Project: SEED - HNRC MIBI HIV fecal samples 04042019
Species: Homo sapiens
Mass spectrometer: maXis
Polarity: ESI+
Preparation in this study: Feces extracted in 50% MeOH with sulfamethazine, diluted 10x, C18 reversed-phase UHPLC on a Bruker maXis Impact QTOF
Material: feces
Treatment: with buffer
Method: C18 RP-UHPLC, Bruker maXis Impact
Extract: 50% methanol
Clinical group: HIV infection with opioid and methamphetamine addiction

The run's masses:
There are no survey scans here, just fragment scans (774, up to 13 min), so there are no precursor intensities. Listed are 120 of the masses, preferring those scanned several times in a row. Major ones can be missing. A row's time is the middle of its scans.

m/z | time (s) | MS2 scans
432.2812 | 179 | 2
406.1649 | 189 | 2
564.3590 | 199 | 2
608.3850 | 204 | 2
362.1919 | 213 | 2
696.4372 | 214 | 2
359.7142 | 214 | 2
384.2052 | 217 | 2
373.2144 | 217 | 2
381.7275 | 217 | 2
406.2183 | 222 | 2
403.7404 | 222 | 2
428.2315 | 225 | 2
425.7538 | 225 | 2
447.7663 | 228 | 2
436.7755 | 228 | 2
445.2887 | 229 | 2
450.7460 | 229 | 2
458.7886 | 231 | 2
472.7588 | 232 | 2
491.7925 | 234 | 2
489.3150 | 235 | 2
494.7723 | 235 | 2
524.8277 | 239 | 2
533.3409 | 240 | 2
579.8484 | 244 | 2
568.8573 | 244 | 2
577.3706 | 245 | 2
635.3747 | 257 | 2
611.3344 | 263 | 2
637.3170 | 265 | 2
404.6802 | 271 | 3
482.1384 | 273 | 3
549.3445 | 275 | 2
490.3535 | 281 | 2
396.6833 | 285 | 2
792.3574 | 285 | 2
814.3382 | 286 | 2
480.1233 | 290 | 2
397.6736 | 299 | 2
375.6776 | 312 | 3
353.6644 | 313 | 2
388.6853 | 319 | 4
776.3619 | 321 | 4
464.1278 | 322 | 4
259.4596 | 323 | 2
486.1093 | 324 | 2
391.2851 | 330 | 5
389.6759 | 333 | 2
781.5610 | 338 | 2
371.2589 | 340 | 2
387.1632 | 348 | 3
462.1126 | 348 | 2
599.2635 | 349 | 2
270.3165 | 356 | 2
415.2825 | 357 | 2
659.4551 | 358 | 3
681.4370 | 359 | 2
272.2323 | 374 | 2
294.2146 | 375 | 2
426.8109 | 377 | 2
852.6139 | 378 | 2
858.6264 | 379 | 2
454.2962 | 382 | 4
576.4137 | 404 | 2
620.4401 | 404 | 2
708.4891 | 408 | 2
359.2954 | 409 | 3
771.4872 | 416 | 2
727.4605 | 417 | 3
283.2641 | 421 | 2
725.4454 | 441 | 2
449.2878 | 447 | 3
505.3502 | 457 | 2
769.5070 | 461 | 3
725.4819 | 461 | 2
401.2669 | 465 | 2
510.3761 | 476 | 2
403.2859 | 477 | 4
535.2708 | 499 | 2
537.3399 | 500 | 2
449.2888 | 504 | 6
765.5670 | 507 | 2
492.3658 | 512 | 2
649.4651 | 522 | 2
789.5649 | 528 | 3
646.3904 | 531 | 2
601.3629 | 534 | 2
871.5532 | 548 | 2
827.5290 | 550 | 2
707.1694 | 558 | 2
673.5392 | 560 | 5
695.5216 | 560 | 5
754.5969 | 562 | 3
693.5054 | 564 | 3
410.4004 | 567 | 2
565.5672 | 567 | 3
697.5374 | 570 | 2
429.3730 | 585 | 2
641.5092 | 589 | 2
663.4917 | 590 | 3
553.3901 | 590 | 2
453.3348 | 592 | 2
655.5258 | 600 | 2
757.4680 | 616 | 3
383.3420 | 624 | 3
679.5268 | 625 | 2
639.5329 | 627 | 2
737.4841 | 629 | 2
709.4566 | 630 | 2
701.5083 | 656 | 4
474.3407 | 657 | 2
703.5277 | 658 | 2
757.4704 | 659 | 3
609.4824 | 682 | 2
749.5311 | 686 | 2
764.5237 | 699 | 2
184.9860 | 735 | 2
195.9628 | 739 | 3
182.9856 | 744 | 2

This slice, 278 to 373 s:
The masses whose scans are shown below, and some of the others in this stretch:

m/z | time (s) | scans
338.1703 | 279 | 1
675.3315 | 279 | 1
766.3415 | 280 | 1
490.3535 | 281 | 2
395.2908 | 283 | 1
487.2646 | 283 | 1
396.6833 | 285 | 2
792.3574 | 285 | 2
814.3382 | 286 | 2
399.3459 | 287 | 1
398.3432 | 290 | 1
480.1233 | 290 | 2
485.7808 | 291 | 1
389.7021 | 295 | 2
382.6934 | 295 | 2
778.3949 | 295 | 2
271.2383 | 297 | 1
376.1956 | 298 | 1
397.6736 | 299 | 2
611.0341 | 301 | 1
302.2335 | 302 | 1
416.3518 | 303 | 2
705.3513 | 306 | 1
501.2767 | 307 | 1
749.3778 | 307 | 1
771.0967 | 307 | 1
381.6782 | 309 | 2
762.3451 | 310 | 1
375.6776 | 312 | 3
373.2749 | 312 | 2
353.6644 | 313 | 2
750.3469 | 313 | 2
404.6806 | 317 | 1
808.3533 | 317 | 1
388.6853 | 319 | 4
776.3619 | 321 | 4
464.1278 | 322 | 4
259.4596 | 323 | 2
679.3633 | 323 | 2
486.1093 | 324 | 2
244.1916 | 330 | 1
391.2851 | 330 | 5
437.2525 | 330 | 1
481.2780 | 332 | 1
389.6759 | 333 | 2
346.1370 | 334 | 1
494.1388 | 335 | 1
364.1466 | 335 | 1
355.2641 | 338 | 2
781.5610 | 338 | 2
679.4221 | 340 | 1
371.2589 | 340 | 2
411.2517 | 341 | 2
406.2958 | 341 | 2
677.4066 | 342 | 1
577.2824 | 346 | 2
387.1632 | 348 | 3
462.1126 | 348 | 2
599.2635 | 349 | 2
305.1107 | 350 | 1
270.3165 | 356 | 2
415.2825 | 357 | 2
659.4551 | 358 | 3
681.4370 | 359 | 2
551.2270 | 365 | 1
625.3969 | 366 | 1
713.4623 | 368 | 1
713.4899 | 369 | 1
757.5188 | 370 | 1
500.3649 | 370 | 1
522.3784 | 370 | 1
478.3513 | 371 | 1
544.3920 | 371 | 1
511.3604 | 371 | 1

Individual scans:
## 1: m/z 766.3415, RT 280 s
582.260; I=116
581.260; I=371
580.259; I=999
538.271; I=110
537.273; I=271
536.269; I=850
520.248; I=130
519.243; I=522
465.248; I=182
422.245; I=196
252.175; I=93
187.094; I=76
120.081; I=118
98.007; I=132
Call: Small ions: 120.081 C8H10N+.

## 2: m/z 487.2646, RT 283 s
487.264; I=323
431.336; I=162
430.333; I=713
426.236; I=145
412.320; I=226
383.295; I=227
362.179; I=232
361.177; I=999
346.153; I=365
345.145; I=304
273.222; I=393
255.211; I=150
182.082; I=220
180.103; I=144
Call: Best ion formula, uncertain: C26H36N3O6+. What was isolated is the M+1 isotope of that ion.

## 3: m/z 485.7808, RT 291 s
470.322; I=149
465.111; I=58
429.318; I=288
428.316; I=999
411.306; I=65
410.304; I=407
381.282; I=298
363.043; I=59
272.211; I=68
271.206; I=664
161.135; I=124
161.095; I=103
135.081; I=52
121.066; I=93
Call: Small ions: 135.081 C9H11O+, 121.066 C8H9O+.

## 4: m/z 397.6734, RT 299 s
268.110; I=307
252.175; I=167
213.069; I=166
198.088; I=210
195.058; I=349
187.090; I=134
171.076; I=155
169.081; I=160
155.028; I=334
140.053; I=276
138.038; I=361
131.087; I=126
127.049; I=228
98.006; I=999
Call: No annotation.

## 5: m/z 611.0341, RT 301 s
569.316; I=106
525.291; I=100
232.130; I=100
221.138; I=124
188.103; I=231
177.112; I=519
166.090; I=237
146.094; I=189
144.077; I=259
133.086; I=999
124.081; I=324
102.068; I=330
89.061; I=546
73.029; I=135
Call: Small ions: 144.077 C5H10N3O2+, 89.061 C4H9O2+, 73.029 C3H5O2+. Possible markers: 89.061 (polyethylene glycol unit).

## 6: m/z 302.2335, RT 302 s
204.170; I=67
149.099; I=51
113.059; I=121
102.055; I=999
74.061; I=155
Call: Ion formula C16H32NO4+; adduct and structure open.
Annotated peaks:
102.055 C4H8NO2+
113.059 C6H9O2+

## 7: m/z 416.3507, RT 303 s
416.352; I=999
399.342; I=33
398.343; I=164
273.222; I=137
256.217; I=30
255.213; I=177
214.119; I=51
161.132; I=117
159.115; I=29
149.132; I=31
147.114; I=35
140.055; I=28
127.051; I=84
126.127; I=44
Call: Best ion formula, uncertain: C27H46NO2+. A better scan would help confirm this.

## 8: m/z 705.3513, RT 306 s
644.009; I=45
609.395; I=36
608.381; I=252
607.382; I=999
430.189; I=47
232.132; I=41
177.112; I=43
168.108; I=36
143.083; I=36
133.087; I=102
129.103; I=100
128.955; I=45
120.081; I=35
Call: Best ion formula, uncertain: C38H49N4O9+. Another ion of the same compound would help confirm this. Much of the strong signal is not assigned to this ion.

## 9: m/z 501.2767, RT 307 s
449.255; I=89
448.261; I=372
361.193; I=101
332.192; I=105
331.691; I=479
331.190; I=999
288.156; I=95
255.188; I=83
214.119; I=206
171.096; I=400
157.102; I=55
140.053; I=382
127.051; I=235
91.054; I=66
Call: Small ions: 157.102 C12H13+, 127.051 C5H7N2O2+, 91.054 C7H7+.

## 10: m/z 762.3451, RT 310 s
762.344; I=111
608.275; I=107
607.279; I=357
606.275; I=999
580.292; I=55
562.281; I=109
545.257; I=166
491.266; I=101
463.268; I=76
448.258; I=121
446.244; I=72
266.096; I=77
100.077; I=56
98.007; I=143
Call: Likely formula C39H51N7O5S2 ([M+H]+, ion C39H52N7O5S2+). Likely class: Carboxylic acids and derivatives.
Chance of each structure for C39H51N7O5S2 [M+H]+:
CC(C)c1nc(CNC(=O)NC(CCN2CCOCC2)C(=O)NC(CCC(Cc2ccccc2)NC(=O)OCc2cncs2)Cc2ccccc2)cs1 (in silico), p=12%
CCc1nc(CN(C)C(=O)NC(CCN2CCOCC2)C(=O)NC(CCC(Cc2ccccc2)NC(=O)OCc2cncs2)Cc2ccccc2)cs1 (in silico), p=7%
something else, p=81%
Annotated peaks:
98.007 C4H4NS+
608.275 C32H42N5O3S2+
762.344 C39H52N7O5S2+ (precursor)

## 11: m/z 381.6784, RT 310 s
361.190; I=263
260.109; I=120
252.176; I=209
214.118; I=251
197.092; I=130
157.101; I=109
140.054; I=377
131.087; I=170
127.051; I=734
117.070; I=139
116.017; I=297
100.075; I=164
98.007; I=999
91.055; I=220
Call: Small ions: 157.101 C12H13+, 131.087 C10H11+, 117.070 C9H9+, 91.055 C7H7+. Possible markers: 91.055 (benzyl or tropylium).

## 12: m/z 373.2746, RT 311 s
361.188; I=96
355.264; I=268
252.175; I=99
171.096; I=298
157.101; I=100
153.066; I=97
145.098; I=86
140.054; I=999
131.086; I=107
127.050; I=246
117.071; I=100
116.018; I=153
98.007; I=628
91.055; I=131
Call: Best ion formula, uncertain: C24H37O3+. Much of the strong signal is not assigned to this ion.

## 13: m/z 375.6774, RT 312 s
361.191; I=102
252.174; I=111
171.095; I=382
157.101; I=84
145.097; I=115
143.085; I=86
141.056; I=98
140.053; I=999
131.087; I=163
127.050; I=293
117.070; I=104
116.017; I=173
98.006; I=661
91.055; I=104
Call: Small ions: 157.101 C12H13+, 145.097 C6H13N2O2+, 127.050 C5H7N2O2+, 117.070 C9H9+, 91.055 C7H7+.

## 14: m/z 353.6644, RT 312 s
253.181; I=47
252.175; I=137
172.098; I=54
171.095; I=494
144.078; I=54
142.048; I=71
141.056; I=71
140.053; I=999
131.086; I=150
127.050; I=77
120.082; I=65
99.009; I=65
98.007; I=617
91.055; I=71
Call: Small ions: 131.086 C10H11+, 127.050 C5H7N2O2+, 120.082 C8H10N+, 91.055 C7H7+.

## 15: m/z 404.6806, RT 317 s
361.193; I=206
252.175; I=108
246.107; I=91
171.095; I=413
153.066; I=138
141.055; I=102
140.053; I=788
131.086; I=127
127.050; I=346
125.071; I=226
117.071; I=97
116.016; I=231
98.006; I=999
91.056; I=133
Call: Small ions: 131.086 C10H11+, 127.050 C5H7N2O2+, 117.071 C9H9+.

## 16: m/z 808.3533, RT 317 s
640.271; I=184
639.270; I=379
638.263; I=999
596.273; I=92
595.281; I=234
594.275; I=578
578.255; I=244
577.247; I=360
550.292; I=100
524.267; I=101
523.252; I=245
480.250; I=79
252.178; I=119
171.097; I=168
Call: Likely formula C40H53N7O7S2 ([M+H]+, ion C40H54N7O7S2+). Likely class: Carboxylic acids and derivatives.
Chance of each structure for C40H53N7O7S2 [M+H]+:
CC(C)c1nc(CN(C)C(=O)NC(C(=O)NC(CCC(Cc2ccccc2)NC(=O)OCc2cncs2)Cc2ccccc2)C(O)C[N+]2([O-])CCOCC2)cs1 (in silico), p=16%
something else, p=84%

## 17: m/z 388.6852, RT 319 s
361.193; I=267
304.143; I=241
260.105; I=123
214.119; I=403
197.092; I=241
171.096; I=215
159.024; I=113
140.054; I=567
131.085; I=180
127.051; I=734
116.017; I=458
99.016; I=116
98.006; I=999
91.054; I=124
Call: Small ions: 131.085 C10H11+, 127.051 C5H7N2O2+, 91.054 C7H7+.

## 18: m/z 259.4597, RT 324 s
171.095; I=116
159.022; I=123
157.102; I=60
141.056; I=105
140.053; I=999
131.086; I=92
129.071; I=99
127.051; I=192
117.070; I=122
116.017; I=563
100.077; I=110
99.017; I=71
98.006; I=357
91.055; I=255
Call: Unassigned.

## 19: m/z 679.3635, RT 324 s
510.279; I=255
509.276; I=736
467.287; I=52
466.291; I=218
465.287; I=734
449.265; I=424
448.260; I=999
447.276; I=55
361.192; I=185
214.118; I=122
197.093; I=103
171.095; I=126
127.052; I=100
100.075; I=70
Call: [M+H]+ of C36H50N6O5S; a weak lead is CC(C)c1nc(CN(C)C(=O)NC(CCN2CCOCC2)C(=O)NC(CCC(Cc2ccccc2)NC(=O)O)Cc2ccccc2)cs1 or something close to it. Likely class: Carboxylic acids and derivatives.
Chance of each structure for C36H50N6O5S [M+H]+:
CC(C)c1nc(CN(C)C(=O)NC(CCN2CCOCC2)C(=O)NC(CCC(Cc2ccccc2)NC(=O)O)Cc2ccccc2)cs1, p=39%
something else, p=61%
Annotated peaks:
171.095 C8H15N2S+
197.093 C9H13N2O3+
214.118 C7H14N6O2+•
467.287 C27H39N4OS+

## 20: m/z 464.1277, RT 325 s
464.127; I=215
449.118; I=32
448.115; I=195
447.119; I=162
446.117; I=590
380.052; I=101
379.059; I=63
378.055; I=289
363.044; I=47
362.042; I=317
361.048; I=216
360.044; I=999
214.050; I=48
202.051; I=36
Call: [M+H]+ of C23H23ClFNO6; a weak lead is COc1cc2c(cc1C(O)c1cccc(Cl)c1F)c(=O)c(C(=O)O)cn2C(CO)C(C)C or something close to it.
Chance of each structure for C23H23ClFNO6 [M+H]+:
COc1cc2c(cc1C(O)c1cccc(Cl)c1F)c(=O)c(C(=O)O)cn2C(CO)C(C)C, p=30%
COc1cc2c(cc1Cc1ccc(O)c(Cl)c1F)c(=O)c(C(=O)O)cn2C(CO)C(C)C, p=22%
COc1cc2c(cc1Cc1cccc(Cl)c1F)c(O)c(C(=O)O)c(=O)n2C(CO)C(C)C, p=4%
something else, p=44%
Annotated peaks:
214.050 C12H8NO3+
360.044 C18H12ClFNO4+
378.055 C18H14ClFNO5+ loss of C5H10O
446.117 C23H22ClFNO5+ loss of H2O
464.127 C23H24ClFNO6+ (precursor)

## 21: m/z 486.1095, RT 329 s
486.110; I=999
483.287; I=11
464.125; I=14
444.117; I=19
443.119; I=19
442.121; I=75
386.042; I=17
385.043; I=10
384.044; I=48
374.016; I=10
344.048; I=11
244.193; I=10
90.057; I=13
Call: Elutes with scan 20, and together they fit one molecule, C23H23ClFNO6, as [M+H]+ there and [M+Na]+ here. So this ion is probably C23H23ClFNNaO6+.
Annotated peaks:
384.044 C20H12ClFNO4+
386.042 C17H14ClNNaO6+
442.121 C22H23ClFNNaO4+ loss of CO2
486.110 C23H23ClFNNaO6+ (precursor)

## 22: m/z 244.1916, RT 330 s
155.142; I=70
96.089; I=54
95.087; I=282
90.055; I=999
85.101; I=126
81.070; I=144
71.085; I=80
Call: Likely formula C13H25NO3 ([M+H]+, ion C13H26NO3+). Likely class: Carboxylic acids and derivatives.
Chance of each structure for C13H25NO3 [M+H]+:
Ala-C10:0, CCCCCCCCCC(=O)NC(C)C(=O)O, p=24%
something else, p=76%
Annotated peaks:
71.085 C5H11+
81.070 C6H9+
85.101 C6H13+
90.055 C3H8NO2+

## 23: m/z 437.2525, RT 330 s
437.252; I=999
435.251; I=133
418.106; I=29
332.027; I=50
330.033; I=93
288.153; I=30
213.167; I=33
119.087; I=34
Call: Best ion formula, uncertain: C22H38NaO7+. Another ion of the same compound would help confirm this.

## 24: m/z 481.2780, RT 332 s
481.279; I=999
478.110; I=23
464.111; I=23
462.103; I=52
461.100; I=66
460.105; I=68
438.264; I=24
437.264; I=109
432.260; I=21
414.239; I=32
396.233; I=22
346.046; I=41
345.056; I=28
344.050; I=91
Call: Ion formula C24H42NaO8+; adduct and structure open. Another ion of the same compound would help confirm this.

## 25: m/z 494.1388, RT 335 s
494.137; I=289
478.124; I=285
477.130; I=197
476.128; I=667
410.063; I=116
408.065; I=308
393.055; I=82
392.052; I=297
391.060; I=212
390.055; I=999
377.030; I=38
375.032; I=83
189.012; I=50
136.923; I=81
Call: Ranked ion formulas (unconfirmed): C22H22F2N3O8+ 0.17. Mass differences fit H2O to 476.128.

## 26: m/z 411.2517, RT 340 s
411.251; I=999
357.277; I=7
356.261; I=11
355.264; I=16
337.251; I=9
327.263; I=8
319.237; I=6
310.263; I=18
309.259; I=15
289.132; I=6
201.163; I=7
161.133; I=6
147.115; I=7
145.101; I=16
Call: Best ion formula, uncertain: C24H36NaO4+.
Annotated peaks:
145.101 C11H13+
161.133 C12H17+
309.259 C23H33+
337.251 C22H34NaO+ loss of C2H2O3
411.251 C24H36NaO4+ (precursor)

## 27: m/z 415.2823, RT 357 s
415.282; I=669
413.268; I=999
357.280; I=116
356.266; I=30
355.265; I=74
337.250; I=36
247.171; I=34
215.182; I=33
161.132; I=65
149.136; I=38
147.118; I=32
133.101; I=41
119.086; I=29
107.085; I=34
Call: Ion formula C24H40NaO4+; adduct and structure open.

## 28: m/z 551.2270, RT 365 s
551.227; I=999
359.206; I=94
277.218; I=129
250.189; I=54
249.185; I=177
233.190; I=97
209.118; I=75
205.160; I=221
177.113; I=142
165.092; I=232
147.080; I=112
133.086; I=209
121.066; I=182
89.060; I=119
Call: Small ions: 165.092 C10H13O2+, 133.086 C6H13O3+, 89.060 C4H9O2+. Possible markers: 133.086 (polyethylene glycol unit), 89.060 (polyethylene glycol unit).

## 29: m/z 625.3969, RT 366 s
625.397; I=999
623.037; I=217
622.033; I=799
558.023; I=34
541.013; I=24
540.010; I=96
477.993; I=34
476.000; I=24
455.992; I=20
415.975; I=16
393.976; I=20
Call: Best ion formula, uncertain: C34H57O10+. The call may need more than this one scan. Much of the strong signal is not assigned to this ion.

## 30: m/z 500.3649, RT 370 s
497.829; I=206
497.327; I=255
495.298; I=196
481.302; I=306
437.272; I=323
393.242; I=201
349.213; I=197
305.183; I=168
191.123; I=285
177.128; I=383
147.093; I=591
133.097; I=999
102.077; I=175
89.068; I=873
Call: Small ions: 133.097 C5H13N2O2+.

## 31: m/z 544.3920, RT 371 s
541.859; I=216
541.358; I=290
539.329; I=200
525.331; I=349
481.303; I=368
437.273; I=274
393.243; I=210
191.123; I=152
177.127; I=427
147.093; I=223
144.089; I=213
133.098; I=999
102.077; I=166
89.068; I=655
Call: Small ions: 133.098 C5H13N2O2+.

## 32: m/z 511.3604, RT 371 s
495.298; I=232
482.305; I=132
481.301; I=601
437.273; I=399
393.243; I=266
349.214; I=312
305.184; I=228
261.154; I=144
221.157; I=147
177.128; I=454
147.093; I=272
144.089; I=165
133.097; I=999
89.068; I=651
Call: Small ions: 133.097 C5H13N2O2+.

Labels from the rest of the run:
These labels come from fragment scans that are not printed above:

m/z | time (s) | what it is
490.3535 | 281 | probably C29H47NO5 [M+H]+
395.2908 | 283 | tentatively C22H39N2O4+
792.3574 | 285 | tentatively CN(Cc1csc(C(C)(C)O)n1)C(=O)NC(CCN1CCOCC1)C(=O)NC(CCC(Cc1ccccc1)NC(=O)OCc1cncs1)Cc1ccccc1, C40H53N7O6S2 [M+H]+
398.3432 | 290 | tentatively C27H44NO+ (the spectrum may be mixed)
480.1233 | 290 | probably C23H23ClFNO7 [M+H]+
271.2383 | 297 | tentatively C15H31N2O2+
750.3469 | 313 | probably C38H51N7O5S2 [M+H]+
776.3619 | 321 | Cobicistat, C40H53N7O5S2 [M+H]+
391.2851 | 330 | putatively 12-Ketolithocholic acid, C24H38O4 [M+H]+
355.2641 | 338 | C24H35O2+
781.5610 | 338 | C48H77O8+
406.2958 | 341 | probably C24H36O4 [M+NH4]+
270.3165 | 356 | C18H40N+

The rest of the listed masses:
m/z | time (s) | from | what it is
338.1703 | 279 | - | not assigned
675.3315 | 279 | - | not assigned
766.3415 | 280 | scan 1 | not assigned
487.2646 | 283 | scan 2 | perhaps an isotope peak of C26H36N3O6+
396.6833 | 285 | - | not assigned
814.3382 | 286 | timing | probably [M+Na]+ of the molecule that gives 792.3574 (C40H53N7O6S2)
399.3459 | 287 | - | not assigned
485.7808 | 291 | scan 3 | not assigned
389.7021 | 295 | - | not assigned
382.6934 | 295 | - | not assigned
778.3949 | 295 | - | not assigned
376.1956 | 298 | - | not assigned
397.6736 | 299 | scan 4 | not assigned
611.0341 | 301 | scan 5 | not assigned
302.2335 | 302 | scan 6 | C16H32NO4+
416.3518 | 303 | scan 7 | tentatively C27H46NO2+
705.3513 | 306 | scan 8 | tentatively C38H49N4O9+ (the spectrum may be mixed)
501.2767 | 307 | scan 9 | not assigned
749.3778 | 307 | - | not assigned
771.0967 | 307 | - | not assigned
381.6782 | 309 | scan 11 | not assigned
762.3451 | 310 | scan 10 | probably C39H51N7O5S2 [M+H]+
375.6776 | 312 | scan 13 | not assigned
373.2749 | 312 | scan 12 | tentatively C24H37O3+ (the spectrum may be mixed)
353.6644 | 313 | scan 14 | not assigned
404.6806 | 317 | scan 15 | not assigned
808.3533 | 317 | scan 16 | probably C40H53N7O7S2 [M+H]+
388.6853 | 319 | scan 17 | not assigned
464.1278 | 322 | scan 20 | tentatively COc1cc2c(cc1C(O)c1cccc(Cl)c1F)c(=O)c(C(=O)O)cn2C(CO)C(C)C or an isomer, C23H23ClFNO6 [M+H]+
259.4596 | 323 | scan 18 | not assigned
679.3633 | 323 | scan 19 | tentatively CC(C)c1nc(CN(C)C(=O)NC(CCN2CCOCC2)C(=O)NC(CCC(Cc2ccccc2)NC(=O)O)Cc2ccccc2)cs1 or an isomer, C36H50N6O5S [M+H]+
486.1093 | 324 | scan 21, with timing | probably [M+Na]+ of the molecule that gives 464.1278 (C23H23ClFNO6)
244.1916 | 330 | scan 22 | probably C13H25NO3 [M+H]+
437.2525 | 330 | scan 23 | tentatively C22H38NaO7+
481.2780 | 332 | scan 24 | probably C24H42NaO8+
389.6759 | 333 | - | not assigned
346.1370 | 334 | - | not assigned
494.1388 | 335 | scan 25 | not assigned
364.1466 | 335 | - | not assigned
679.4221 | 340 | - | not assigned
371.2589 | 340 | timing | probably [M+H-H2O]+ of the molecule that gives 406.2958 (C24H36O4)
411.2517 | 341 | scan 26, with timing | probably [M+Na]+ of the molecule that gives 406.2958 (C24H36O4)
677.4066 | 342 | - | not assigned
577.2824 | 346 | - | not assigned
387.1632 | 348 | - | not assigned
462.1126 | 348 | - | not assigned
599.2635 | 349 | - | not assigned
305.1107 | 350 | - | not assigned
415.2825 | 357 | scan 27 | probably C24H40NaO4+
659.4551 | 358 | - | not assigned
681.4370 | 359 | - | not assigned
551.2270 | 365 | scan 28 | not assigned
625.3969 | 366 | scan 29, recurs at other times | tentatively C34H57O10+ (the spectrum may be mixed) (perhaps background, or a peak's tail)
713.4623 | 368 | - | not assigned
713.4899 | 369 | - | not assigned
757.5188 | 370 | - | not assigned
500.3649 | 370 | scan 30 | not assigned
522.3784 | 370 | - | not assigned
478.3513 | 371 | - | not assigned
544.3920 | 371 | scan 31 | not assigned
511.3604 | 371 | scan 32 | not assigned

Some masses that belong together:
- At 285 s, 2 masses probably come from one molecule, tentatively CN(Cc1csc(C(C)(C)O)n1)C(=O)NC(CCN1CCOCC1)C(=O)NC(CCC(Cc1ccccc1)NC(=O)OCc1cncs1)Cc1ccccc1 (C40H53N7O6S2): 792.3574 [M+H]+ and 814.3382 [M+Na]+.
- At 322 s, 2 masses probably come from one molecule, tentatively COc1cc2c(cc1C(O)c1cccc(Cl)c1F)c(=O)c(C(=O)O)cn2C(CO)C(C)C or an isomer (C23H23ClFNO6): 464.1278 [M+H]+ and 486.1093 [M+Na]+.
- At 341 s, 3 masses probably come from one molecule, C24H36O4: 406.2958 [M+NH4]+, 411.2517 [M+Na]+ and 371.2589 [M+H-H2O]+.